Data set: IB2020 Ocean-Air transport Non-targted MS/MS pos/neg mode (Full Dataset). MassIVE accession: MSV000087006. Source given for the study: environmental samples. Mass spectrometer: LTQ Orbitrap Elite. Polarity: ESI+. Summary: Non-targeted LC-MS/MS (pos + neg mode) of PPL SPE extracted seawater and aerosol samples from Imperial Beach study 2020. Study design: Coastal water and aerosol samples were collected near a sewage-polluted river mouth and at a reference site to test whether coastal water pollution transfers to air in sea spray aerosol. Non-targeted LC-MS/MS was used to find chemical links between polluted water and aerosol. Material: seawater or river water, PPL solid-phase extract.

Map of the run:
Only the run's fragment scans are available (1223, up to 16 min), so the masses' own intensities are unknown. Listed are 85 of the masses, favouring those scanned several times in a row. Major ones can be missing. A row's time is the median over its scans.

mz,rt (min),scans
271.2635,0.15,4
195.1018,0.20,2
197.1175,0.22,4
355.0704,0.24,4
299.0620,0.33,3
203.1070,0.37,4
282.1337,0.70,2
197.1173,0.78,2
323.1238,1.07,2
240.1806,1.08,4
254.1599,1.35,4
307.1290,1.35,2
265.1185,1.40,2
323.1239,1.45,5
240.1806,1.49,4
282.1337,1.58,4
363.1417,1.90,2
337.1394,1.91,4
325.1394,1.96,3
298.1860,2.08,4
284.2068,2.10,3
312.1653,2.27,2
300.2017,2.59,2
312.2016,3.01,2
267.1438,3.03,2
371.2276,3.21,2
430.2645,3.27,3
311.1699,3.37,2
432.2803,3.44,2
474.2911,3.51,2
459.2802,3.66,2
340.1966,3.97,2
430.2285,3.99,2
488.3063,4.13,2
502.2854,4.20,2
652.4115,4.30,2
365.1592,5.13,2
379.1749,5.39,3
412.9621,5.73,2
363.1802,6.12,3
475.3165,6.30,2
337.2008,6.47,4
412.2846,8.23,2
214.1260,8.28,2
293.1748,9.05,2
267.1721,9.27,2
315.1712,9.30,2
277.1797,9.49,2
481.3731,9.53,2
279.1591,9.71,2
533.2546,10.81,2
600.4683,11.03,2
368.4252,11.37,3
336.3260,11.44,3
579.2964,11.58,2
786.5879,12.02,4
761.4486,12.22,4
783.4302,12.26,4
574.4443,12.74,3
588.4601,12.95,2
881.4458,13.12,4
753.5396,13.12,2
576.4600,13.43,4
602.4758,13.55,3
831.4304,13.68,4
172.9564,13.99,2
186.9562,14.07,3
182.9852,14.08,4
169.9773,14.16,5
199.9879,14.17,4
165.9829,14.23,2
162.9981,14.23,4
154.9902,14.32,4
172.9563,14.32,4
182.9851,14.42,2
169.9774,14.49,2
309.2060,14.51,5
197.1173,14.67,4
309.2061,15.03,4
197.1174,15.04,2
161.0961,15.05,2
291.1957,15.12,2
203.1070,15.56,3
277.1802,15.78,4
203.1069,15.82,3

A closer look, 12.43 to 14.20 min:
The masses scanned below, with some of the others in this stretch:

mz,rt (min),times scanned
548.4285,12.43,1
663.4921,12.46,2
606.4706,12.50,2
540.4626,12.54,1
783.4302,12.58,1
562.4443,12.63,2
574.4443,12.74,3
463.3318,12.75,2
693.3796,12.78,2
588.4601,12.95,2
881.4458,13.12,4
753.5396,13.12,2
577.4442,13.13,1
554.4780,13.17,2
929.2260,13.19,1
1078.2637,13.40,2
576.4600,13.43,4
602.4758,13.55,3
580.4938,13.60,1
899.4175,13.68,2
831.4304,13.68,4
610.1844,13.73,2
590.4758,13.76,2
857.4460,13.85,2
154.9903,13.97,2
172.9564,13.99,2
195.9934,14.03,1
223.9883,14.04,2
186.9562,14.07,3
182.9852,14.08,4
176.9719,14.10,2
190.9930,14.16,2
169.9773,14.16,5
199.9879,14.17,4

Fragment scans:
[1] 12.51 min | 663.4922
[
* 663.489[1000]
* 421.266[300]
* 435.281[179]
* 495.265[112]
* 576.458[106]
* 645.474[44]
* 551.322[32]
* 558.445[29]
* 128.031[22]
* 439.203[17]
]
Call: Ion C36H68N2NaO7+, likely [M+Na]+ of C36H68N2O7; structure open. This scan alone may not settle the call.
Fragment ions: 128.031: C3H7NNaO3+ | 421.266: C21H38N2NaO5+ | 435.281: C22H40N2NaO5+ | 576.458: C33H63NNaO5+ | 663.489: precursor
Ranked candidates for C36H68N2O7 [M+Na]+: CC(C)CCCCCCCCCCCC(=O)OC(CCCCCCCCCCC(C)C)CC(=O)NCC(=O)NC(CO)C(=O)O, p=20% | CC(C)CCCCCCCCCCCC(CC(=O)NCC(=O)NC(CO)C(=O)O)OC(=O)CCCCCCCCCCC(C)C (in silico), p=11% | CCCCCCCCCCCCCC(=O)OC(CCCCCCCC)CCCCCCCC(=O)NCC(=O)NC(CO)C(=O)O, p=8% | Topostin D (D640), CCCCCCCCCCCCCC(CC(=O)NCC(=O)NC(CO)C(=O)O)OC(=O)CCCCCCCCCCCC(C)C, p=4% | something else, p=57%

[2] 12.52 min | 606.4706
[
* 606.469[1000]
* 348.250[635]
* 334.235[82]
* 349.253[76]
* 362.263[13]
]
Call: Tentative composition C34H65NNaO6+.
Fragment ions: 334.235: C18H33NNaO3+ | 348.250: C19H35NNaO3+ | 606.469: precursor

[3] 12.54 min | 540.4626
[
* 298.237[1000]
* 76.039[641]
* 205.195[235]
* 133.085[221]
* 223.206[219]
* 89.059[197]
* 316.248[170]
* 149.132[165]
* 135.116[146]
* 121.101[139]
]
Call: Tentatively CC(C)CCCCCCCCCCCC(=O)OC(CCCCCCCCCC(C)C)CC(=O)NCC(=O)O or a related isomer (C32H61NO5, [M+H]+).
Fragment ions: 76.039: C2H6NO2+ | 121.101: C9H13+ | 135.116: C10H15+ | 149.132: C11H17+ | 205.195: C15H25+ | 223.206: C15H27O+ | 298.237: C17H32NO3+ | 316.248: C17H34NO4+
Ranked candidates for C32H61NO5 [M+H]+: CC(C)CCCCCCCCCCCC(=O)OC(CCCCCCCCCC(C)C)CC(=O)NCC(=O)O, p=34% | 2-(8-pentadecanoyloxypentadecanoylamino)acetic acid, CCCCCCCCCCCCCCC(=O)OC(CCCCCCC)CCCCCCC(=O)NCC(=O)O, p=12% | something else, p=54%

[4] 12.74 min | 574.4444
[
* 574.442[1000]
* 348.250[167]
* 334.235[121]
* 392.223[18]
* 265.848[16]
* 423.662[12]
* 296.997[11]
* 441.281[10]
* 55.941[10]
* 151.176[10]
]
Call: Tentatively CCCCC=CCCCCCCCC(=O)OC(CCCCCCCC)CCCCCCCC(=O)NCC(=O)O or a related isomer (C33H61NO5, [M+Na]+). This scan alone may not settle the call.
Fragment ions: 334.235: C18H33NNaO3+ | 348.250: C19H35NNaO3+ | 574.442: precursor
Ranked candidates for C33H61NO5 [M+Na]+: CCCCC=CCCCCCCCC(=O)OC(CCCCCCCC)CCCCCCCC(=O)NCC(=O)O, p=18% | CC(C)CCCCCCC=CCCC(=O)OC(CCCCCCCCCCCC(C)C)CC(=O)NCC(=O)O (in silico), p=7% | something else, p=75%

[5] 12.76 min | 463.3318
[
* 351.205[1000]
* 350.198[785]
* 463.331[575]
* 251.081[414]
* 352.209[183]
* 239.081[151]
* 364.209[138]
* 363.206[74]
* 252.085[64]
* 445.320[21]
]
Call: Tentatively 1,4-bis(octylamino)anthracene-9,10-dione, CCCCCCCCNc1ccc(NCCCCCCCC)c2c1C(=O)c1ccccc1C2=O or a related isomer (C30H42N2O2, [M+H]+).
Fragment ions: 239.081: C14H11N2O2+ | 251.081: C15H11N2O2+ | 350.198: C22H26N2O2+• | 351.205: C22H27N2O2+ | 363.206: C23H27N2O2+ | 463.331: precursor
Ranked candidates for C30H42N2O2 [M+H]+: 1,4-bis(octylamino)anthracene-9,10-dione, CCCCCCCCNc1ccc(NCCCCCCCC)c2c1C(=O)c1ccccc1C2=O, p=26% | 1,4-bis(2-ethylhexylamino)anthracene-9,10-dione, CCCCC(CC)CNc1ccc(NCC(CC)CCCC)c2c1C(=O)c1ccccc1C2=O, p=26% | something else, p=48%

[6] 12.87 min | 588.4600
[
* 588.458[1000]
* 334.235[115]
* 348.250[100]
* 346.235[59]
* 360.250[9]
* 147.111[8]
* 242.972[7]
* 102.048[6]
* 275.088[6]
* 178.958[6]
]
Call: Ion C34H63NNaO5+, likely [M+Na]+ of C34H63NO5; structure open. This scan alone may not settle the call.
Fragment ions: 334.235: C18H33NNaO3+ | 346.235: C19H33NNaO3+ | 348.250: C19H35NNaO3+ | 360.250: C20H35NNaO3+ | 588.458: precursor
Ranked candidates for C34H63NO5 [M+Na]+: CC(C)CCCCCCCC=CCCC(=O)OC(CCCCCCCCCCCC(C)C)CC(=O)NCC(=O)O, p=17% | CCCCCC=CCCCCCCCC(=O)OC(CCCCCCCC)CCCCCCCC(=O)NCC(=O)O, p=16% | CCCCCC=CCCCCCCCC(=O)OC(CCCCCCCCC)CCCCCCC(=O)NCC(=O)O (in silico), p=3% | something else, p=64%

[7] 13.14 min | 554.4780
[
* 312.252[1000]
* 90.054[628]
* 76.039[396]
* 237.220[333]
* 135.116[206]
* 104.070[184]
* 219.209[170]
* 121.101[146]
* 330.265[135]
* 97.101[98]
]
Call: Ion C33H64NO5+, likely [M+H]+ of C33H63NO5; structure open. Class: Carboxylic acids and derivatives.
Fragment ions: 76.039: C2H6NO2+ | 90.054: C3H8NO2+ | 97.101: C7H13+ | 104.070: C4H10NO2+ | 121.101: C9H13+ | 135.116: C10H15+ | 237.220: C16H29O+ | 312.252: C18H34NO3+
Ranked candidates for C33H63NO5 [M+H]+: Topostin B-553, CCCCCCCCCCCCCC(CC(=O)NCC(=O)O)OC(=O)CCCCCCCCCCCC(C)C, p=10% | CC(C)CCCCCCCCCCCC(=O)OC(CCCCCCCCCCC(C)C)CC(=O)NCC(=O)O, p=5% | something else, p=85%

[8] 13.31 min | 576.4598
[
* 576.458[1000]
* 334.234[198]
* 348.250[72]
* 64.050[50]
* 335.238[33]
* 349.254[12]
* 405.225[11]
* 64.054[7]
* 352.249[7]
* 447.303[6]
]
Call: Ion C33H63NNaO5+, likely [M+Na]+ of C33H63NO5; structure open. This scan alone may not settle the call.
Fragment ions: 334.234: C18H33NNaO3+ | 348.250: C19H35NNaO3+ | 576.458: precursor
Ranked candidates for C33H63NO5 [M+Na]+: CC(C)CCCCCCCCCCCC(CC(=O)NCC(=O)O)OC(=O)CCCCCCCCCCC(C)C, p=17% | 2-(9-tetradecanoyloxyheptadecanoylamino)acetic acid, CCCCCCCCCCCCCC(=O)OC(CCCCCCCC)CCCCCCCC(=O)NCC(=O)O, p=8% | CCCCCCCCCCCCCC(=O)OC(CCCCCCCCCCCC(C)C)CC(=O)NCC(=O)O, p=3% | something else, p=72%

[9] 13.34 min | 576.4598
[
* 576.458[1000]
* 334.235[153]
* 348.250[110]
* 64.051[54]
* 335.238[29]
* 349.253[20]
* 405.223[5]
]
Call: Ion C33H63NNaO5+, likely [M+Na]+ of C33H63NO5; structure open.
Fragment ions: 334.235: C18H33NNaO3+ | 348.250: C19H35NNaO3+ | 576.458: precursor
Ranked candidates for C33H63NO5 [M+Na]+: Topostin B-553, CCCCCCCCCCCCCC(CC(=O)NCC(=O)O)OC(=O)CCCCCCCCCCCC(C)C, p=29% | NAGly 15:0/16:0, CCCCCCCCCCCCCCC(=O)OC(CCCCCCCC)CCCCCCC(=O)NCC(=O)O, p=26% | CC(C)CCCCCCCCCCCC(=O)OC(CCCCCCCCCCC(C)C)CC(=O)NCC(=O)O, p=8% | CC(C)CCCCCCCCCCCC(CC(=O)NCC(=O)O)OC(=O)CCCCCCCCCCC(C)C, p=5% | something else, p=32%

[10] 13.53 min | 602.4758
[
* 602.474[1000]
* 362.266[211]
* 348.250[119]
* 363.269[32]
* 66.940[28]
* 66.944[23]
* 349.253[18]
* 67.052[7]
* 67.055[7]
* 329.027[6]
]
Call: Tentative composition C35H65NNaO5+.
Fragment ions: 348.250: C19H35NNaO3+ | 362.266: C20H37NNaO3+ | 602.474: precursor
Ranked candidates for C35H65NO5 [M+Na]+: COC(=O)CNC(=O)CC(CCCCCCCCCCCC(C)C)OC(=O)CCC=CCCCCCCCC(C)C, p=20% | something else, p=80%

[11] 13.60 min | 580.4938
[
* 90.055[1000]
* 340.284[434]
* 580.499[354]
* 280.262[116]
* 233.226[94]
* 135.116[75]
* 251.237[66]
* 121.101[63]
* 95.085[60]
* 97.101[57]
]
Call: Ion C35H66NO5+, likely [M+H]+ of C35H65NO5; structure open.
Fragment ions: 90.055: C3H8NO2+ | 95.085: C7H11+ | 97.101: C7H13+ | 121.101: C9H13+ | 135.116: C10H15+ | 233.226: C17H29+ | 251.237: C17H31O+ | 280.262: C18H34NO+ | 340.284: C20H38NO3+
Ranked candidates for C35H65NO5 [M+H]+: COC(=O)CNC(=O)CC(CCCCCCCCCCCC(C)C)OC(=O)CCC=CCCCCCCCC(C)C, p=46% | something else, p=54%

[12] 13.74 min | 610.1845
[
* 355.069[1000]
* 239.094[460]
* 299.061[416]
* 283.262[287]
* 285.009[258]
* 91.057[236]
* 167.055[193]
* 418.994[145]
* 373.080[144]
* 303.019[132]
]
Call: Likely siloxane background ion.

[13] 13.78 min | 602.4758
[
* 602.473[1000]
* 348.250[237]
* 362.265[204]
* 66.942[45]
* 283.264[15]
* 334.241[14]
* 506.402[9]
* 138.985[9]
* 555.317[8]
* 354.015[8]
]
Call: Comes out with scan 11, and the two masses fit one molecule, C35H65NO5, as [M+H]+ there and [M+Na]+ here. That would make the ion C35H65NNaO5+.
Fragment ions: 348.250: C19H35NNaO3+ | 362.265: C20H37NNaO3+ | 602.473: precursor
Ranked candidates for C35H65NO5 [M+Na]+: COC(=O)CNC(=O)CC(CCCCCCCCCCCC(C)C)OC(=O)CCC=CCCCCCCCC(C)C, p=31% | something else, p=69%

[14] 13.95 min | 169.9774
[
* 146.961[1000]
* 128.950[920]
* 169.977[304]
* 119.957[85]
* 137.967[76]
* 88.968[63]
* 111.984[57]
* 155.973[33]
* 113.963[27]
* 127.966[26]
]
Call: Likely inorganic or metal-containing ion.

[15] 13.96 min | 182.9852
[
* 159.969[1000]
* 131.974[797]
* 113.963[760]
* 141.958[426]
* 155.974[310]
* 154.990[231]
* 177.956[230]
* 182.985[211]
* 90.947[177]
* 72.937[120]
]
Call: Likely inorganic or metal-containing ion.

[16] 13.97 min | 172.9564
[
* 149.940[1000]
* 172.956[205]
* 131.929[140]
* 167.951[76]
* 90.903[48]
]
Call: Likely inorganic or metal-containing ion.

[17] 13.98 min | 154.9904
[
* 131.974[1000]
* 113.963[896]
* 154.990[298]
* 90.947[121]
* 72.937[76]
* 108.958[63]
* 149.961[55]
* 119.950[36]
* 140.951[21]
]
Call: Likely inorganic or metal-containing ion.

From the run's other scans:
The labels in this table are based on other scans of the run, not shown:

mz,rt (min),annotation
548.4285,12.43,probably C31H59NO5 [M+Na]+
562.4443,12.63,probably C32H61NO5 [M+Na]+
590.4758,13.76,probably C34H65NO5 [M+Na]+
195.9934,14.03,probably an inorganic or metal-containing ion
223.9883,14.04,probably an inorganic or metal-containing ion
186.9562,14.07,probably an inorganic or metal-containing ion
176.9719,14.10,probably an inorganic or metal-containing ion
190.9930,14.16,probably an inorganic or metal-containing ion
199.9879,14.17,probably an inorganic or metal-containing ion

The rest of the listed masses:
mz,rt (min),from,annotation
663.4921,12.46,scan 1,probably C36H68N2O7 [M+Na]+
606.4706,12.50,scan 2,tentatively C34H65NNaO6+
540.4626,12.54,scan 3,"tentatively CC(C)CCCCCCCCCCCC(=O)OC(CCCCCCCCCC(C)C)CC(=O)NCC(=O)O or an isomer, C32H61NO5 [M+H]+"
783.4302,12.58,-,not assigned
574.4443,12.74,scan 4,"tentatively CCCCC=CCCCCCCCC(=O)OC(CCCCCCCC)CCCCCCCC(=O)NCC(=O)O or an isomer, C33H61NO5 [M+Na]+"
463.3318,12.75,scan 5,"tentatively 1,4-bis(octylamino)anthracene-9,10-dione or an isomer, C30H42N2O2 [M+H]+, usually a lab contaminant"
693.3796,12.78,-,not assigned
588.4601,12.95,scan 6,probably C34H63NO5 [M+Na]+
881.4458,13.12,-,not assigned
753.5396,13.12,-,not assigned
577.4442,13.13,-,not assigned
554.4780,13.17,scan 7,probably C33H63NO5 [M+H]+
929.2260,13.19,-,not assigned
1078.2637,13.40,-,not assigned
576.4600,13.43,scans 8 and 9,probably C33H63NO5 [M+Na]+
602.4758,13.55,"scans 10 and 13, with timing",probably [M+Na]+ of the molecule that gives 580.4938 (C35H65NO5)
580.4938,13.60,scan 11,probably C35H65NO5 [M+H]+
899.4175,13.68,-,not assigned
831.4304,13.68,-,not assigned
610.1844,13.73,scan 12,probably a siloxane background ion
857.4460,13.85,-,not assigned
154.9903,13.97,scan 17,probably an inorganic or metal-containing ion
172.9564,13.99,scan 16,probably an inorganic or metal-containing ion
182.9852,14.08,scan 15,probably an inorganic or metal-containing ion
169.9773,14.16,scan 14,probably an inorganic or metal-containing ion

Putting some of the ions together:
- At 13.60 min, 2 masses probably come from one molecule, C35H65NO5: 580.4938 [M+H]+ and 602.4758 [M+Na]+.